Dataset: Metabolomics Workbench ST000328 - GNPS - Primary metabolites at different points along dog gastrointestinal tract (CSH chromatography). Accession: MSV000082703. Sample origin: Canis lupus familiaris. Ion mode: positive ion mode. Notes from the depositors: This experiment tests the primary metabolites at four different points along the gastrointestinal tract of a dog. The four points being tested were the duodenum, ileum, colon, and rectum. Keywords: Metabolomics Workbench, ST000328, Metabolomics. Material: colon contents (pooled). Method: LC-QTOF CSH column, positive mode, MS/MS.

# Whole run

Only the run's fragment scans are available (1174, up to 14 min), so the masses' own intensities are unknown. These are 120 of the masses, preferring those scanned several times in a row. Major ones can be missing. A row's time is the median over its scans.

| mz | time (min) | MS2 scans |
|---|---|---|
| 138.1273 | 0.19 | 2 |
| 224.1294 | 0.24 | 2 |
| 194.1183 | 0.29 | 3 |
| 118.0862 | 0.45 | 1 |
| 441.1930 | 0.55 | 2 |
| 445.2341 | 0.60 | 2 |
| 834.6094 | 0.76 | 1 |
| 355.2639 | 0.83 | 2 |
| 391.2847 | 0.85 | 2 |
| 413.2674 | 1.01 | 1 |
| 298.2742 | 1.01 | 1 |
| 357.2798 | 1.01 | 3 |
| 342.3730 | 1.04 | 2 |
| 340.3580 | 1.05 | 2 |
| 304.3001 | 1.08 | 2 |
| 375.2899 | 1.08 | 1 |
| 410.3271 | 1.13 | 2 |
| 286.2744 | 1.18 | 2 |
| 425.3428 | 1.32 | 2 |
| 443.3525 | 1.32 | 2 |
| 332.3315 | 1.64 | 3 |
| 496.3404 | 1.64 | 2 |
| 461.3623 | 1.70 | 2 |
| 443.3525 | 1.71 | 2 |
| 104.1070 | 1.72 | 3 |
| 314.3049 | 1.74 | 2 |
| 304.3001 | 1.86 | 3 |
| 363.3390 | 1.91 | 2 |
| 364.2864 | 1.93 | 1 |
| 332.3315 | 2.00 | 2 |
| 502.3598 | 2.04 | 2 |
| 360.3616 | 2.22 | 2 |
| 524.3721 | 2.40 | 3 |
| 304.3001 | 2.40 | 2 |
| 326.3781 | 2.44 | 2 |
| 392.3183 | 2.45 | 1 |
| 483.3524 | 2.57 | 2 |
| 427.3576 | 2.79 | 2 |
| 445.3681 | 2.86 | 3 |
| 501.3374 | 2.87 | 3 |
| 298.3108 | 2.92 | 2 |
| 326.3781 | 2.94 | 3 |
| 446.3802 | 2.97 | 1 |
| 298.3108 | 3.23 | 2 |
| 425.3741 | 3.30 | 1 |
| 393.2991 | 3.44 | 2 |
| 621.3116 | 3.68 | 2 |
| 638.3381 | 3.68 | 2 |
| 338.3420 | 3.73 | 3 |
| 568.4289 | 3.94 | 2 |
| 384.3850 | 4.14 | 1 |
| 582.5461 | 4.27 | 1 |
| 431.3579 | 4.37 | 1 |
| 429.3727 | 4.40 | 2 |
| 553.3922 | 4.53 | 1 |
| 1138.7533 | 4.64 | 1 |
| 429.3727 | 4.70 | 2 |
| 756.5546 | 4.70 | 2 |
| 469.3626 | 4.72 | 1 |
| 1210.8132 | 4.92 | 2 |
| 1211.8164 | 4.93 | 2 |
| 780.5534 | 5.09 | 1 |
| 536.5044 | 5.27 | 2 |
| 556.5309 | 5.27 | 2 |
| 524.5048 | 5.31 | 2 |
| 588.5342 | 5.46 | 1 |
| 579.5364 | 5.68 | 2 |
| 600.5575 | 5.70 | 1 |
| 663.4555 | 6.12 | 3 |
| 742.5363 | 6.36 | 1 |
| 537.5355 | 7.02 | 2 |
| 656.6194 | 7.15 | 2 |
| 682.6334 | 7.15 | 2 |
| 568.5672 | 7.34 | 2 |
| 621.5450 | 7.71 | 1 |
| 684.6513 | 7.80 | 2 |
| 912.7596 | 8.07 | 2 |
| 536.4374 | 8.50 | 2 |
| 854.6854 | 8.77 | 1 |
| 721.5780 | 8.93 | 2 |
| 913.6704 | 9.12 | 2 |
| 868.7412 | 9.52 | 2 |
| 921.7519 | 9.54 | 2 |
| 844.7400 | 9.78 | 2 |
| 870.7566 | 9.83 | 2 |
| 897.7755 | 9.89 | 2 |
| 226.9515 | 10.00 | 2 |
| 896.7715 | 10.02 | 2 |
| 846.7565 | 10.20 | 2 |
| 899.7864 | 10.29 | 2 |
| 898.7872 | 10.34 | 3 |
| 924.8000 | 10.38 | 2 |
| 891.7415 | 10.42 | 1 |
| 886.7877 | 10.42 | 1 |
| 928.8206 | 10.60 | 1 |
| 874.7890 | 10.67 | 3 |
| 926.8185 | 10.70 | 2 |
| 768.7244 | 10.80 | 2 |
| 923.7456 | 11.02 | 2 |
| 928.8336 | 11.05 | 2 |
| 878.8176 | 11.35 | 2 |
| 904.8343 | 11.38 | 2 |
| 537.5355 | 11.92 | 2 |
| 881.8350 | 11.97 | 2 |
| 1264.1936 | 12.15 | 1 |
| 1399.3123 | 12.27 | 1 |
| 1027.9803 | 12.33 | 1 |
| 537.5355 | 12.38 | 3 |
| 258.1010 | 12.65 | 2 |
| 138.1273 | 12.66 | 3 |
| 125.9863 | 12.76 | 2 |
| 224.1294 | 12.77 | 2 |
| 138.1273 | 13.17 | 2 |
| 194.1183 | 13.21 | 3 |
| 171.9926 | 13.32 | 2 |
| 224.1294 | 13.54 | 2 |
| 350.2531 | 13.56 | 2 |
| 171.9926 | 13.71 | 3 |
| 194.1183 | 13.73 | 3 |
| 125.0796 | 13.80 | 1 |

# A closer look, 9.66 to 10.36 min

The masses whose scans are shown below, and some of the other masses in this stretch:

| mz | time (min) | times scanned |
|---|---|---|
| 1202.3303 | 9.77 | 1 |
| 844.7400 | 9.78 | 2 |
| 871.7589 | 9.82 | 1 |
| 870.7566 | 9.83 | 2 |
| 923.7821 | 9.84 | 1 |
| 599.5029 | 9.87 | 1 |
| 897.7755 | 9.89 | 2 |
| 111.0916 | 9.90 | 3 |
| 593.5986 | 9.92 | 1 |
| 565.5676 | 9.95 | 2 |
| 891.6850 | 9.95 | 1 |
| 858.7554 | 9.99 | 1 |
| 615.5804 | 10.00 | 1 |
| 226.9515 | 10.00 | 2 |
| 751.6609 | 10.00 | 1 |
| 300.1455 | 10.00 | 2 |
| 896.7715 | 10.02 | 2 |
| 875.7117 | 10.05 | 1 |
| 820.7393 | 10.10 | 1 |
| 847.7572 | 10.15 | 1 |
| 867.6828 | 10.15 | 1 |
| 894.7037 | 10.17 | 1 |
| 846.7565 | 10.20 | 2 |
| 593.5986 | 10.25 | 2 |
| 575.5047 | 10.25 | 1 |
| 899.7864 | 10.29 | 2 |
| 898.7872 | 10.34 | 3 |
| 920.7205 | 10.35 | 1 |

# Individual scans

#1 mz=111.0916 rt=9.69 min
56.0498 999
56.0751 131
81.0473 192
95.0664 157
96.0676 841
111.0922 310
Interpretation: Ion formula C6H11N2+; adduct and structure open. (p = 1.00). Class: Azoles.
Peaks:
111.0922 = precursor
56.0498 = C3H6N+ (C3H5N lost)

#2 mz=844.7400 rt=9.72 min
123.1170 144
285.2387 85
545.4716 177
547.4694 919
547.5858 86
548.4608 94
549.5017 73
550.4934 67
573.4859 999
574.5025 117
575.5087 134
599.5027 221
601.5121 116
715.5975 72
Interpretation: triacylglycerol; TG 50:4; C53H94O6; [M+NH4]+.
Peaks:
599.5027 = C39H67O4+
574.5025 = C33H68NO6+
573.4859 = C37H65O4+
547.4694 = C35H63O4+
123.1170 = C9H15+

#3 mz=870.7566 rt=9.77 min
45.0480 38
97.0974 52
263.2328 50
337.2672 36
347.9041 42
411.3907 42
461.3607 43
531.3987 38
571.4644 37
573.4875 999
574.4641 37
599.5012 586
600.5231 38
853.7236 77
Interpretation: Level 3: TG 52:5 | C55H96O6 | [M+NH4]+.
Peaks:
853.7236 = C55H97O6+ (NH3 lost)
599.5012 = C39H67O4+
573.4875 = C37H65O4+
461.3607 = C29H49O4+

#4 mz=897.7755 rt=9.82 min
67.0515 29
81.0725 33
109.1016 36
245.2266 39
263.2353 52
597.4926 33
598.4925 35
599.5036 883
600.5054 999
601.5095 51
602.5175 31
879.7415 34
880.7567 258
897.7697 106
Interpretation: Ion formula C57H102NO6+; adduct and structure open. The selected precursor is its M+1 isotope peak.

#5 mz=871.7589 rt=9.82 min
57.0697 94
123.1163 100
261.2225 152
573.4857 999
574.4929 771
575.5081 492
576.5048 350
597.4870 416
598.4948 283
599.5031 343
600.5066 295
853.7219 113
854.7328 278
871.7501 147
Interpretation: Ion formula C55H100NO6+; adduct and structure open. The selected precursor is its M+1 isotope peak. (p = 0.95)

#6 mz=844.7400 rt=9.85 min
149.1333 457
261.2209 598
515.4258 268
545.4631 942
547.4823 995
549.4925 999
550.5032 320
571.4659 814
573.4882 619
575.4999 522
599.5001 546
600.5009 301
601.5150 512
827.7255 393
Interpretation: Ion formula C53H98NO6+; adduct and structure open. (p = 0.97). Class: Glycerolipids.
Peaks:
601.5150 = C39H69O4+
600.5009 = C38H66NO4+
599.5001 = C39H67O4+
575.4999 = C37H67O4+
573.4882 = C37H65O4+
261.2209 = C18H29O+

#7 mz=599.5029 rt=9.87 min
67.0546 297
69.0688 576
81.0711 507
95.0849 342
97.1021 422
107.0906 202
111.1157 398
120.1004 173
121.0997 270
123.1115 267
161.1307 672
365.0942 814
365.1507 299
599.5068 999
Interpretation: Fragments with one fitting formula: 111.1157 C8H15+, 95.0849 C7H11+, 69.0688 C5H9+, 67.0546 C5H7+. No formula scored well. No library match.

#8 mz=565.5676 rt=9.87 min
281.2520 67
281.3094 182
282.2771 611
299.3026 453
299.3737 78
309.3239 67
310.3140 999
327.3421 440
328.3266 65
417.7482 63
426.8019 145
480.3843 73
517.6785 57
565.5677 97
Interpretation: Ion formula C36H73N2O2+; adduct and structure open. A better scan would help confirm this. Some main peaks are unassigned, so the spectrum may be mixed.

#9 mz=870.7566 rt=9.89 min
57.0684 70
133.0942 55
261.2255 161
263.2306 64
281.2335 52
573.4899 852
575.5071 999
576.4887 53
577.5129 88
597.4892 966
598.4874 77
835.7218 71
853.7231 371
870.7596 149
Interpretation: Ion formula C55H100NO6+; adduct and structure open. (p = 0.98). Class: Glycerolipids.
Peaks:
870.7596 = precursor
853.7231 = C55H97O6+ (NH3 lost)
597.4892 = C39H65O4+
573.4899 = C37H65O4+

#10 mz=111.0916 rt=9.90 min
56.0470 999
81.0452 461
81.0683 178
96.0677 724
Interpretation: Tentative composition C6H11N2+. A better scan would help confirm this. (p = 0.65).
Peaks:
81.0452 = C4H5N2+ (C2H6 lost)

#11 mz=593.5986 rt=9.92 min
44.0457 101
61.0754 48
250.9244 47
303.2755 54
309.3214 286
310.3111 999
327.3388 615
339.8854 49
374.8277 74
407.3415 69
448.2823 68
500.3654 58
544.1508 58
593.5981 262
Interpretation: Tentatively CCCCCCCCCCCCCCCCCC(=O)NCCNC(=O)CCCCCCCCCCCCCCCCC or a related isomer (C38H76N2O2, [M+H]+).

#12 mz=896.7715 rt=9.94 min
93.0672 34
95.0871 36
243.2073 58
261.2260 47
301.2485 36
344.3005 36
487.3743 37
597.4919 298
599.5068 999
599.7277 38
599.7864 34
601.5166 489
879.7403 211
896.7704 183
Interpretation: Ion formula C57H102NO6+; adduct and structure open. (p = 0.99). Class: Glycerolipids.
Peaks:
896.7704 = precursor
879.7403 = C57H99O6+ (NH3 lost)
601.5166 = C39H69O4+

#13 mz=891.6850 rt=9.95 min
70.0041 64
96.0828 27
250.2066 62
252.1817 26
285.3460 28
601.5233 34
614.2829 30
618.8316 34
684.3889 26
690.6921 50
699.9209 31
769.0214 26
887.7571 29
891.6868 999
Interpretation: Ion formula C55H96KO6+; adduct and structure open. Another ion of the same compound would help confirm this.

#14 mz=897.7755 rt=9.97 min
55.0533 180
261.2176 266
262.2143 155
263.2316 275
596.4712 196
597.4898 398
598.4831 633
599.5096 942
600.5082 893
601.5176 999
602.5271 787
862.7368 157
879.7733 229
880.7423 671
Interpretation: Ion formula C57H102NO6+; adduct and structure open. (p = 0.97) Class: Glycerolipids. The selected precursor is its M+1 isotope peak.

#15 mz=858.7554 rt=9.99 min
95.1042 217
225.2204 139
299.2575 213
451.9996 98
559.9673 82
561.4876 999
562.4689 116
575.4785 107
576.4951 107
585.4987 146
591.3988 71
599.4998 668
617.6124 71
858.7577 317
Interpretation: [M+NH4]+ of TG 51:4, C54H96O6 (rule-based lipid annotation).
Peaks:
858.7577 = precursor
599.4998 = C39H67O4+
576.4951 = C36H66NO4+
561.4876 = C36H65O4+
299.2575 = C18H35O3+
225.2204 = C15H29O+

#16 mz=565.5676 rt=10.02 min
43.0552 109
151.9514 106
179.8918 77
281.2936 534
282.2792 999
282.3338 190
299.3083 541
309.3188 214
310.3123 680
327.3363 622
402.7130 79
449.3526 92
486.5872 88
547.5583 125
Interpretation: Likely N-[2-(hexadecanoylamino)ethyl]octadecanamide, CCCCCCCCCCCCCCCCCC(=O)NCCNC(=O)CCCCCCCCCCCCCCC or a close isomer (C36H72N2O2, [M+H]+). (p = 0.74). Class: Fatty Acyls. A better scan would help confirm this.
Peaks:
547.5583 = C36H71N2O+ (H2O lost)
327.3363 = C20H43N2O+
282.2792 = C18H36NO+
281.2936 = C18H37N2+

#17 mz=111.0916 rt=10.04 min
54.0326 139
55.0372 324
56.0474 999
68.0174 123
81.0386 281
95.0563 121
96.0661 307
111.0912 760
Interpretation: Tentative composition C6H11N2+. A better scan would help confirm this. Some main peaks are unassigned, so the spectrum may be mixed.

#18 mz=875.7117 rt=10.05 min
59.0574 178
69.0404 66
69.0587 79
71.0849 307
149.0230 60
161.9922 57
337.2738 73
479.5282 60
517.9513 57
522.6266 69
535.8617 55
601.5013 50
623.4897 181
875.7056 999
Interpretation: Tentative composition C55H96NaO6+. Another ion of the same compound would help confirm this.

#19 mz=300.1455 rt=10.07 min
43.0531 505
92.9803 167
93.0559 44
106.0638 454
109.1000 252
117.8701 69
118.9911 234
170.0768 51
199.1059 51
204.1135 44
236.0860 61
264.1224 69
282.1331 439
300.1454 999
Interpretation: Tentative composition C14H22NO6+. The call may need more than this one scan. (p = 0.55).
Peaks:
300.1454 = precursor
282.1331 = C14H20NO5+ (H2O lost)
264.1224 = C14H18NO4+ (2 H2O lost)
109.1000 = C8H13+ (C6H9NO6 lost)
106.0638 = C7H8N+ (C7H14O6 lost)
43.0531 = C3H7+

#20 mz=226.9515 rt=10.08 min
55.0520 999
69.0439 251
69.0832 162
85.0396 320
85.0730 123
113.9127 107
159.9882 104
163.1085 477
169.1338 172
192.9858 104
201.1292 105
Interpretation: No formula scored well. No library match.

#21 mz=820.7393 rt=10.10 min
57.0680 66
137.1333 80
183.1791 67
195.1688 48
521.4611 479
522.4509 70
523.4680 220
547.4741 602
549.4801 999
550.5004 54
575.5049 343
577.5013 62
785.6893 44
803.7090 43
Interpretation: [M+NH4]+ of TG 48:2, C51H94O6 (rule-based lipid annotation).
Peaks:
803.7090 = C51H95O6+ (NH3 lost)
575.5049 = C37H67O4+
547.4741 = C35H63O4+
523.4680 = C33H63O4+
522.4509 = C32H60NO4+

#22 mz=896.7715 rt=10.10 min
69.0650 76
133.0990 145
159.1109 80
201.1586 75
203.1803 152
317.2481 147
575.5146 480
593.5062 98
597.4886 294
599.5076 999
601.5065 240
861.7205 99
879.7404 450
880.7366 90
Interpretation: Ion formula C57H102NO6+; adduct and structure open. (p = 0.99). Class: Glycerolipids.
Peaks:
880.7366 = C56H98NO6+ (CH4 lost)
879.7404 = C57H99O6+ (NH3 lost)
601.5065 = C38H67NO4+•
597.4886 = C39H65O4+
575.5146 = C41H67O+
317.2481 = C21H33O2+
203.1803 = C15H23+

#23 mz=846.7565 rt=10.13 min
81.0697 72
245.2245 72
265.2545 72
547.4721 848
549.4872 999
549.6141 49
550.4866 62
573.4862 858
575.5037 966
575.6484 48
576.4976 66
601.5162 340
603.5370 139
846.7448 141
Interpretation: Lipid: TG 50:3 (C53H96O6, [M+NH4]+).
Peaks:
846.7448 = precursor
603.5370 = C39H71O4+
601.5162 = C39H69O4+
576.4976 = C36H66NO4+
575.6484 = C41H83+
575.5037 = C37H67O4+
573.4862 = C37H65O4+
549.4872 = C35H65O4+
547.4721 = C35H63O4+
245.2245 = C18H29+
81.0697 = C6H9+

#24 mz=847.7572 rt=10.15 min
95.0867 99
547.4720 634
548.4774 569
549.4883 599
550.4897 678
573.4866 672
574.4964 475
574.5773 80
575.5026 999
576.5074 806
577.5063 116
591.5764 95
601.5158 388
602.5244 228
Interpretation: Tentative composition C53H100NO6+.

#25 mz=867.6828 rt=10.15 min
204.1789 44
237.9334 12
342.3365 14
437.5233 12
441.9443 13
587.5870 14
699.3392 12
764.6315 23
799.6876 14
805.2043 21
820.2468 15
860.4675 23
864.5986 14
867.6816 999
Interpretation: Comes out with scan 23, and the two masses fit one molecule, C53H96O6, as [M+NH4]+ there and [M+K]+ here. So this ion is probably C53H96KO6+.

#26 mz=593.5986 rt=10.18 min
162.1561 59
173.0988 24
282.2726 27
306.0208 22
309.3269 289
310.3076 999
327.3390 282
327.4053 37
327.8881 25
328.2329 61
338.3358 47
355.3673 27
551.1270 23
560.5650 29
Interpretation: Tentative composition C38H77N2O2+. A better scan would help confirm this.

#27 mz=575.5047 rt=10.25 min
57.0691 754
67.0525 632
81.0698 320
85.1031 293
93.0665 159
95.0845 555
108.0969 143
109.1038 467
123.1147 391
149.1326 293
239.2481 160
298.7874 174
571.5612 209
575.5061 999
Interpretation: Tentative composition C37H67O4+.

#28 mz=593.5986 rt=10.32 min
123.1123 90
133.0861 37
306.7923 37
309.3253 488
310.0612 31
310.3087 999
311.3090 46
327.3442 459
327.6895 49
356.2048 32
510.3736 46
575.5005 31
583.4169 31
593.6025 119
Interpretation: Tentatively CCCCCCCCCCCCCCCCCC(=O)NCCNC(=O)CCCCCCCCCCCCCCCCC or a related isomer (C38H76N2O2, [M+H]+). (p = 0.68). Class: Fatty Acyls.
Peaks:
593.6025 = precursor
310.3087 = C20H40NO+
309.3253 = C20H41N2+

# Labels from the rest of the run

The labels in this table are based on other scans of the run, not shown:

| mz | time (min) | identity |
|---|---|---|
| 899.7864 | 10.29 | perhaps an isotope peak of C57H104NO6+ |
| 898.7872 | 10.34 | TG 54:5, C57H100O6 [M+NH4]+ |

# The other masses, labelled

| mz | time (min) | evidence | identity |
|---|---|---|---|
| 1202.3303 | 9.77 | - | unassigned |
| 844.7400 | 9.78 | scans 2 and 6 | TG 50:4, C53H94O6 [M+NH4]+ |
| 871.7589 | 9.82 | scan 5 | perhaps an isotope peak of C55H100NO6+ |
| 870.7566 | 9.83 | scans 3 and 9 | TG 52:5, C55H96O6 [M+NH4]+ |
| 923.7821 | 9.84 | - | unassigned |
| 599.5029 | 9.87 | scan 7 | unassigned |
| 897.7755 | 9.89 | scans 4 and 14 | perhaps an isotope peak of C57H102NO6+ |
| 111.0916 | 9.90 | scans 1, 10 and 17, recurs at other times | C6H11N2+ (perhaps background, or a peak's tail) |
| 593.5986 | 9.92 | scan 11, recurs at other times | tentatively CCCCCCCCCCCCCCCCCC(=O)NCCNC(=O)CCCCCCCCCCCCCCCCC or an isomer, C38H76N2O2 [M+H]+, usually a lab contaminant (perhaps background, or a peak's tail) |
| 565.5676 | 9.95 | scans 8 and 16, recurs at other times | likely N-[2-(hexadecanoylamino)ethyl]octadecanamide or an isomer, C36H72N2O2 [M+H]+, usually a lab contaminant (perhaps background, or a peak's tail) |
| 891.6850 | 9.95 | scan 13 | probably C55H96KO6+ |
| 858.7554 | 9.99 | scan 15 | TG 51:4, C54H96O6 [M+NH4]+ |
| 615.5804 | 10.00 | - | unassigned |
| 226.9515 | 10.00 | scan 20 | unassigned |
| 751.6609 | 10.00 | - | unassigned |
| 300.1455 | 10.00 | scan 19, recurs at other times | tentatively C14H22NO6+ (perhaps background, or a peak's tail) |
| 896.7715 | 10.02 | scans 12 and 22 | C57H102NO6+ |
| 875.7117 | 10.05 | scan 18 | tentatively C55H96NaO6+ |
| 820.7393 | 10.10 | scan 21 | TG 48:2, C51H94O6 [M+NH4]+ |
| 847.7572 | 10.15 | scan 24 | perhaps an isotope peak of C53H100NO6+ |
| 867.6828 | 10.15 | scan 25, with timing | probably [M+K]+ of the molecule that gives 846.7565 (TG 50:3) |
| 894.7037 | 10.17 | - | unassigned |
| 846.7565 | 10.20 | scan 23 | TG 50:3, C53H96O6 [M+NH4]+ |
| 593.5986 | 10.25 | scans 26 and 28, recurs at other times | tentatively CCCCCCCCCCCCCCCCCC(=O)NCCNC(=O)CCCCCCCCCCCCCCCCC or an isomer, C38H76N2O2 [M+H]+, usually a lab contaminant (perhaps background, or a peak's tail) |
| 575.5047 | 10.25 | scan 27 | tentatively C37H67O4+ |
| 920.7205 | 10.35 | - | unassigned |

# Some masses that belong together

- At 10.20 min, 2 masses probably come from one molecule, TG 50:3 (C53H96O6): 846.7565 [M+NH4]+ and 867.6828 [M+K]+.